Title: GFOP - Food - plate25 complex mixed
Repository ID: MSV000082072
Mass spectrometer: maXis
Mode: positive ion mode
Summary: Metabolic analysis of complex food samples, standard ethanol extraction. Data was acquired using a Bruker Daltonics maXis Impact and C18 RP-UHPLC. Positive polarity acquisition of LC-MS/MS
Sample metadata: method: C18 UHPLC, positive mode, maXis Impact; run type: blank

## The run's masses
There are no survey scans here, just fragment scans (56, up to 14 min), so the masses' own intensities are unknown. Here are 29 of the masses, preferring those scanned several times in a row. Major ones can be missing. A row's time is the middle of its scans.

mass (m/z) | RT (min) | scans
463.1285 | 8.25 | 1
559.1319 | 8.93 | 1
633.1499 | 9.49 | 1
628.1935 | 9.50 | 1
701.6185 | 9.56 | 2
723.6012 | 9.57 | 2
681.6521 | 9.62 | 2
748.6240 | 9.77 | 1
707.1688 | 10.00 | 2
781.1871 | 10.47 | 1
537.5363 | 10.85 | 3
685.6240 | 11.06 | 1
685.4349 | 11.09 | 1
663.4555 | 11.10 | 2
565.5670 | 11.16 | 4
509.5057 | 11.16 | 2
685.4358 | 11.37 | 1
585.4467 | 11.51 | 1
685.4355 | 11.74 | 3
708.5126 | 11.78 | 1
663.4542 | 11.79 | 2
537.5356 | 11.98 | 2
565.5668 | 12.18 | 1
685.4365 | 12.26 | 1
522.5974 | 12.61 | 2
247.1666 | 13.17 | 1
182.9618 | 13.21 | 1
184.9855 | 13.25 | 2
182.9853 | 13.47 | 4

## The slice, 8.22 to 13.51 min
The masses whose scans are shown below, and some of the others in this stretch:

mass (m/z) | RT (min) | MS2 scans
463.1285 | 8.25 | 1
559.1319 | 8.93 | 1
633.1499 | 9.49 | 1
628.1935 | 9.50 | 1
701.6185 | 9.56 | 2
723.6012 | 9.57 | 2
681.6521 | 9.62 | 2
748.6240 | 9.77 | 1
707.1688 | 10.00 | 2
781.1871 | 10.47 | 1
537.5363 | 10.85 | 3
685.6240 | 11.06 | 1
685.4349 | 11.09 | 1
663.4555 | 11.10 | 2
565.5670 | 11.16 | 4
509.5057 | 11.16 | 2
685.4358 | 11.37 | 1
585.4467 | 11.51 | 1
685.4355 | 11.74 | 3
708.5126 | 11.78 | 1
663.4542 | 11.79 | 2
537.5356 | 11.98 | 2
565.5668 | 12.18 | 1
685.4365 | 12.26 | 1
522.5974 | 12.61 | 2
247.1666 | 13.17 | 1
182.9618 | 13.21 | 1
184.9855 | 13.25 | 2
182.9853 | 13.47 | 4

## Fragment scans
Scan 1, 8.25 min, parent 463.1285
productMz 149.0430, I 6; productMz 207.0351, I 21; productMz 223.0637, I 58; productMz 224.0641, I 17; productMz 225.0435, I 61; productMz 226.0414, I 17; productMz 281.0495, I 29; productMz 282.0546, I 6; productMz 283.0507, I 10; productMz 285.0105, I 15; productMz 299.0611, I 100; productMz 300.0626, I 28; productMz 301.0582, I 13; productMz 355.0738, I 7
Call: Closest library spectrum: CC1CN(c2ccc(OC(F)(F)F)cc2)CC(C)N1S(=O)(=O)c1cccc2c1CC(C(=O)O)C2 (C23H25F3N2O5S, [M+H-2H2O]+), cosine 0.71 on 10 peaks; too weak to name it. Formula: undetermined.

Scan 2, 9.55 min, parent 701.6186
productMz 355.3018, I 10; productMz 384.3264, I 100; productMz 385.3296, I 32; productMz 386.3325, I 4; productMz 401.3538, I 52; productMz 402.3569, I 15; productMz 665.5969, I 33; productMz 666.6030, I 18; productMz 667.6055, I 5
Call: Best ion formula, uncertain: C44H81N2O4+. Class: Fatty Acyls.
Assigned peaks: 666.6030 = C44H78N2O2+•; 665.5969 = C44H77N2O2+ (2 H2O lost); 401.3538 = C26H45N2O+; 384.3264 = C26H42NO+
Structure candidates for C44H80N2O4 [M+H]+, most likely first: CCCCCCC(O)CCCCCCCCCCC(=O)NCc1cccc(CNC(=O)CCCCCCCCCCC(O)CCCCCC)c1, p=28%; CCCCCCC(O)CCCCCCCCCCC(=O)NCc1ccc(CNC(=O)CCCCCCCCCCC(O)CCCCCC)cc1, p=17%; CCCCCCCC(O)CCCCCCCCCC(=O)NCc1cccc(CNC(=O)CCCCCCCCCC(O)CCCCCCC)c1, p=3%; other, p=52%

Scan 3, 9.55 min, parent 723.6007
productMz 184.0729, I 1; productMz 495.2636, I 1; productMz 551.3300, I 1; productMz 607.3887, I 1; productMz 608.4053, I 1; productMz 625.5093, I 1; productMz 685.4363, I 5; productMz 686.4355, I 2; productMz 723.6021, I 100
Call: Best ion formula, uncertain: C44H80N2NaO4+. This ion alone may not settle the call.

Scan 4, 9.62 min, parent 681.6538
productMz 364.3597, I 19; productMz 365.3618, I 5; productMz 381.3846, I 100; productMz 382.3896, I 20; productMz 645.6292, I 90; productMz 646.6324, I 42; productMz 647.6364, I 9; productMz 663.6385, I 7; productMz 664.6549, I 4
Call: [M+H]+ of C42H84N2O4; a weak lead is CCCCCCC(O)CCCCCCCCCCC(=O)NCCCCCCNC(=O)CCCCCCCCCCC(O)CCCCCC or something close to it. Class: Fatty Acyls.
Assigned peaks: 663.6385 = C42H83N2O3+ (H2O lost); 645.6292 = C42H81N2O2+ (2 H2O lost); 381.3846 = C24H49N2O+

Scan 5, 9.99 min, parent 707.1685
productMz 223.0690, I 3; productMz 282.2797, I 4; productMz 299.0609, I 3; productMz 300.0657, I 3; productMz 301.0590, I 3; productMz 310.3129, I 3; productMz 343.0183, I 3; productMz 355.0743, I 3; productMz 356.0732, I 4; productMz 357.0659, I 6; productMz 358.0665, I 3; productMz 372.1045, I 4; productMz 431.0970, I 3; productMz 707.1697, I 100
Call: Likely siloxane background ion. This scan alone may not settle the call.

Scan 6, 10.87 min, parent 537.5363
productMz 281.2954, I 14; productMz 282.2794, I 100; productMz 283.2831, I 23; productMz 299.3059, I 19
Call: [M+H]+ of C34H68N2O2; a weak lead is N-[2-(hexadecanoylamino)ethyl]hexadecanamide, CCCCCCCCCCCCCCCC(=O)NCCNC(=O)CCCCCCCCCCCCCCC or something close to it. Class: Fatty Acyls.
Assigned peaks: 299.3059 = C18H39N2O+; 282.2794 = C18H36NO+; 281.2954 = C18H37N2+

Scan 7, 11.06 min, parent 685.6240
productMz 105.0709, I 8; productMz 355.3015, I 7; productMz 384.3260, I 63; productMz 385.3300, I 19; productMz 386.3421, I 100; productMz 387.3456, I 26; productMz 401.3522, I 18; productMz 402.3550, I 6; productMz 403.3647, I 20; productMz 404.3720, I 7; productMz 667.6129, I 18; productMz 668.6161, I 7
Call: Best ion formula, uncertain: C44H81N2O3+.
Assigned peaks: 667.6129 = C44H79N2O2+ (H2O lost); 401.3522 = C26H45N2O+; 386.3421 = C26H44NO+; 384.3260 = C26H42NO+
Structure candidates for C44H80N2O3 [M+H]+, most likely first: CCCCCCCCCCCCCCCCCC(=O)NCc1cccc(CNC(=O)CCCCCCCCCCC(O)CCCCCC)c1, p=26%; other, p=74%

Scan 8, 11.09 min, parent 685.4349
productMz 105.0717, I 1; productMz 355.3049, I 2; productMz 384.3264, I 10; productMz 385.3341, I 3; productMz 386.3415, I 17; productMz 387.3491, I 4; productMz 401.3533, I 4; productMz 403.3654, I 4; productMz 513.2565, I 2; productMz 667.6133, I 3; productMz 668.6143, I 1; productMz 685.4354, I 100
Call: The ion is C42H63NaO4P+. This ion alone may not settle the call.

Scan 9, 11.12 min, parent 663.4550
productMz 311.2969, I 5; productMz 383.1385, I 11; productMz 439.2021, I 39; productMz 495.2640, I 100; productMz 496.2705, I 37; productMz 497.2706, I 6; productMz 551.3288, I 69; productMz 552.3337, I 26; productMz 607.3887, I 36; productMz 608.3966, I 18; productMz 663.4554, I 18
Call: Tris(2,4-di-tert-butylphenyl)phosphate, C42H63O4P, [M+H]+, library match (level 2). SMILES CC(C)(C)c1ccc(OP(=O)(Oc2ccc(C(C)(C)C)cc2C(C)(C)C)Oc2ccc(C(C)(C)C)cc2C(C)(C)C)c(C(C)(C)C)c1. Belongs to Organic phosphoric acids and derivatives.
Assigned peaks: 663.4554 = precursor; 608.3966 = C38H57O4P+•; 607.3887 = C38H56O4P+ (C4H8 lost); 551.3288 = C34H48O4P+ (C8H16 lost); 496.2705 = C30H41O4P+•; 495.2640 = C30H40O4P+ (C12H24 lost); 439.2021 = C26H32O4P+; 383.1385 = C22H24O4P+

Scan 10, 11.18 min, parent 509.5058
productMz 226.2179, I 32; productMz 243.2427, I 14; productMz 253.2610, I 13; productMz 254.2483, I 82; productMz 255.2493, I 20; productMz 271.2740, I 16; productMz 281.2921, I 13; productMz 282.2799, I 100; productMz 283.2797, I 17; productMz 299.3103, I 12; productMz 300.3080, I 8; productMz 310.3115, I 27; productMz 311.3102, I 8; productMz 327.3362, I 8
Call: [M+H]+ of C32H64N2O2; a weak lead is N-[2-(tetradecanoylamino)ethyl]hexadecanamide, CCCCCCCCCCCCCCCC(=O)NCCNC(=O)CCCCCCCCCCCCC or something close to it. Class: Fatty Acyls.
Assigned peaks: 327.3362 = C20H43N2O+ (C12H22O lost); 310.3115 = C20H40NO+ (C12H25NO lost); 282.2799 = C18H36NO+; 271.2740 = C16H35N2O+; 254.2483 = C16H32NO+; 243.2427 = C14H31N2O+

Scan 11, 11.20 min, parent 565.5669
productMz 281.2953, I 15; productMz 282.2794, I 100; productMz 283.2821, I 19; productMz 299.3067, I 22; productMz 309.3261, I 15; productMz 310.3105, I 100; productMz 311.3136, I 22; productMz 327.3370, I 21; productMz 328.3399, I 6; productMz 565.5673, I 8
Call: [M+H]+ of C36H72N2O2; a weak lead is N-[2-(hexadecanoylamino)ethyl]octadecanamide, CCCCCCCCCCCCCCCCCC(=O)NCCNC(=O)CCCCCCCCCCCCCCC or something close to it. Class: Fatty Acyls.
Assigned peaks: 565.5673 = precursor; 327.3370 = C20H43N2O+; 310.3105 = C20H40NO+; 309.3261 = C20H41N2+; 299.3067 = C18H39N2O+; 282.2794 = C18H36NO+; 281.2953 = C18H37N2+
Structure candidates for C36H72N2O2 [M+H]+, most likely first: N-[2-(hexadecanoylamino)ethyl]octadecanamide, CCCCCCCCCCCCCCCCCC(=O)NCCNC(=O)CCCCCCCCCCCCCCC, p=43%; other, p=57%

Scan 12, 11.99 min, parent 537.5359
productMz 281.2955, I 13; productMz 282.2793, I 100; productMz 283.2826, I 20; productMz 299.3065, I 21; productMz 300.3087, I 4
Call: [M+H]+ of C34H68N2O2; a weak lead is N-[2-(hexadecanoylamino)ethyl]hexadecanamide, CCCCCCCCCCCCCCCC(=O)NCCNC(=O)CCCCCCCCCCCCCCC or something close to it.
Assigned peaks: 299.3065 = C18H39N2O+; 282.2793 = C18H36NO+; 281.2955 = C18H37N2+

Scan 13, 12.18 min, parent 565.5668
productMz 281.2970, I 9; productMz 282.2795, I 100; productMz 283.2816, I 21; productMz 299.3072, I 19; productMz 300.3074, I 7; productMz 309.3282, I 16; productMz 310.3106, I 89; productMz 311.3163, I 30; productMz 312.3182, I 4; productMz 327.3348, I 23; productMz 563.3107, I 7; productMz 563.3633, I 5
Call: [M+H]+ of C36H72N2O2; a weak lead is N-[2-(hexadecanoylamino)ethyl]octadecanamide, CCCCCCCCCCCCCCCCCC(=O)NCCNC(=O)CCCCCCCCCCCCCCC or something close to it. Class: Fatty Acyls.
Assigned peaks: 327.3348 = C20H43N2O+; 310.3106 = C20H40NO+; 282.2795 = C18H36NO+
Structure candidates for C36H72N2O2 [M+H]+, most likely first: N-[2-(hexadecanoylamino)ethyl]octadecanamide, CCCCCCCCCCCCCCCCCC(=O)NCCNC(=O)CCCCCCCCCCCCCCC, p=43%; other, p=57%

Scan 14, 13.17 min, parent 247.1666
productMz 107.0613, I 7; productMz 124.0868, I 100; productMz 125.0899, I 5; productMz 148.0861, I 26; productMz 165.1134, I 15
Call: Best ion formula, uncertain: C12H19N6+.
Assigned peaks: 165.1134 = C8H13N4+ (C4H6N2 lost); 148.0861 = C8H10N3+ (C4H9N3 lost); 124.0868 = C6H10N3+ (C6H9N3 lost)

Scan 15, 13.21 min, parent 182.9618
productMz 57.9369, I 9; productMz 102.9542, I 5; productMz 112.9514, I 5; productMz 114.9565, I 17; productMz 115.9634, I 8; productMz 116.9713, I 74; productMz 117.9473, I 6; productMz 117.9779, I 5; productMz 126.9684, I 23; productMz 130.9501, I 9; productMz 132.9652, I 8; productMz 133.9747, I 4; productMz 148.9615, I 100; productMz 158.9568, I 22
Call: Likely inorganic or metal-containing ion.

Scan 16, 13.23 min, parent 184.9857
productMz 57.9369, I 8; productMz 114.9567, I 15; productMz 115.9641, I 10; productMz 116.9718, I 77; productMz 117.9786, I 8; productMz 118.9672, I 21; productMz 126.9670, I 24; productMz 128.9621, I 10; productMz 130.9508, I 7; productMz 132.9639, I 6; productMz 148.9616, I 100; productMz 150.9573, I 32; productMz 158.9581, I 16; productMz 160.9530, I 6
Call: Likely inorganic or metal-containing ion.

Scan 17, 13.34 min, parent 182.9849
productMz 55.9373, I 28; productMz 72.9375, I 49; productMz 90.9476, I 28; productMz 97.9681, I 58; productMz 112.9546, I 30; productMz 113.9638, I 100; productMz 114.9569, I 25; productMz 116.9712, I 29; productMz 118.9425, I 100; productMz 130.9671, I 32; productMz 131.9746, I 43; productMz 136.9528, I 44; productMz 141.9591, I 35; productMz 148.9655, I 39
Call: Likely inorganic or metal-containing ion.

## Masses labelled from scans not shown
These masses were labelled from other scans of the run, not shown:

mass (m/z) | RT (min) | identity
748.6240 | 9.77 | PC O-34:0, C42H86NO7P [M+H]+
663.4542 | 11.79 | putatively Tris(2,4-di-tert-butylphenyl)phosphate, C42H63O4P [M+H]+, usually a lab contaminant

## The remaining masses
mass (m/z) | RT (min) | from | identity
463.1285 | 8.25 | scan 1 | unassigned
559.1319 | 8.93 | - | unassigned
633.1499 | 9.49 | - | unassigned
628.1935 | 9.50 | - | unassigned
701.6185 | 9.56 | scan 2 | tentatively C44H81N2O4+
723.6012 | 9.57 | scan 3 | tentatively C44H80N2NaO4+
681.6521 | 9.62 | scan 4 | tentatively CCCCCCC(O)CCCCCCCCCCC(=O)NCCCCCCNC(=O)CCCCCCCCCCC(O)CCCCCC or an isomer, C42H84N2O4 [M+H]+, usually a lab contaminant
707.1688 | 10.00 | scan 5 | probably a siloxane background ion
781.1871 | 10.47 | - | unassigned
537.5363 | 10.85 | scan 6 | tentatively N-[2-(hexadecanoylamino)ethyl]hexadecanamide or an isomer, C34H68N2O2 [M+H]+, usually a lab contaminant
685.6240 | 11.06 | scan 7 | tentatively C44H81N2O3+
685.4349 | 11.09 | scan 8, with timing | probably [M+Na]+ of the molecule that gives 663.4555 (putatively Tris(2,4-di-tert-butylphenyl)phosphate), usually a lab contaminant
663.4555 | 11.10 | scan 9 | putatively Tris(2,4-di-tert-butylphenyl)phosphate, C42H63O4P [M+H]+, usually a lab contaminant
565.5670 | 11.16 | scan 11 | tentatively N-[2-(hexadecanoylamino)ethyl]octadecanamide or an isomer, C36H72N2O2 [M+H]+, usually a lab contaminant
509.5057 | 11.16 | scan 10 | tentatively N-[2-(tetradecanoylamino)ethyl]hexadecanamide or an isomer, C32H64N2O2 [M+H]+, usually a lab contaminant
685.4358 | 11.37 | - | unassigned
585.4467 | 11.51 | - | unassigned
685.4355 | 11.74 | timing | probably [M+Na]+ of the molecule that gives 663.4542 (putatively Tris(2,4-di-tert-butylphenyl)phosphate), usually a lab contaminant
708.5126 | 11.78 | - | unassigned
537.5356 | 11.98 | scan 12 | tentatively N-[2-(hexadecanoylamino)ethyl]hexadecanamide or an isomer, C34H68N2O2 [M+H]+, usually a lab contaminant
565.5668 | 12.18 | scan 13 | tentatively N-[2-(hexadecanoylamino)ethyl]octadecanamide or an isomer, C36H72N2O2 [M+H]+, usually a lab contaminant
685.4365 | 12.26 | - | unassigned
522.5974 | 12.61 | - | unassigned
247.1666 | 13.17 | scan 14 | tentatively C12H19N6+
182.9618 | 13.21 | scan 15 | probably an inorganic or metal-containing ion
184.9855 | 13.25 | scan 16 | probably an inorganic or metal-containing ion
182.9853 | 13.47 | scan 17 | probably an inorganic or metal-containing ion

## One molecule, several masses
- At 11.10 min, 2 masses probably come from one molecule, putatively Tris(2,4-di-tert-butylphenyl)phosphate (C42H63O4P), usually a lab contaminant: 663.4555 [M+H]+ and 685.4349 [M+Na]+.
- At 11.79 min, 2 masses probably come from one molecule, putatively Tris(2,4-di-tert-butylphenyl)phosphate (C42H63O4P), usually a lab contaminant: 663.4542 [M+H]+ and 685.4355 [M+Na]+.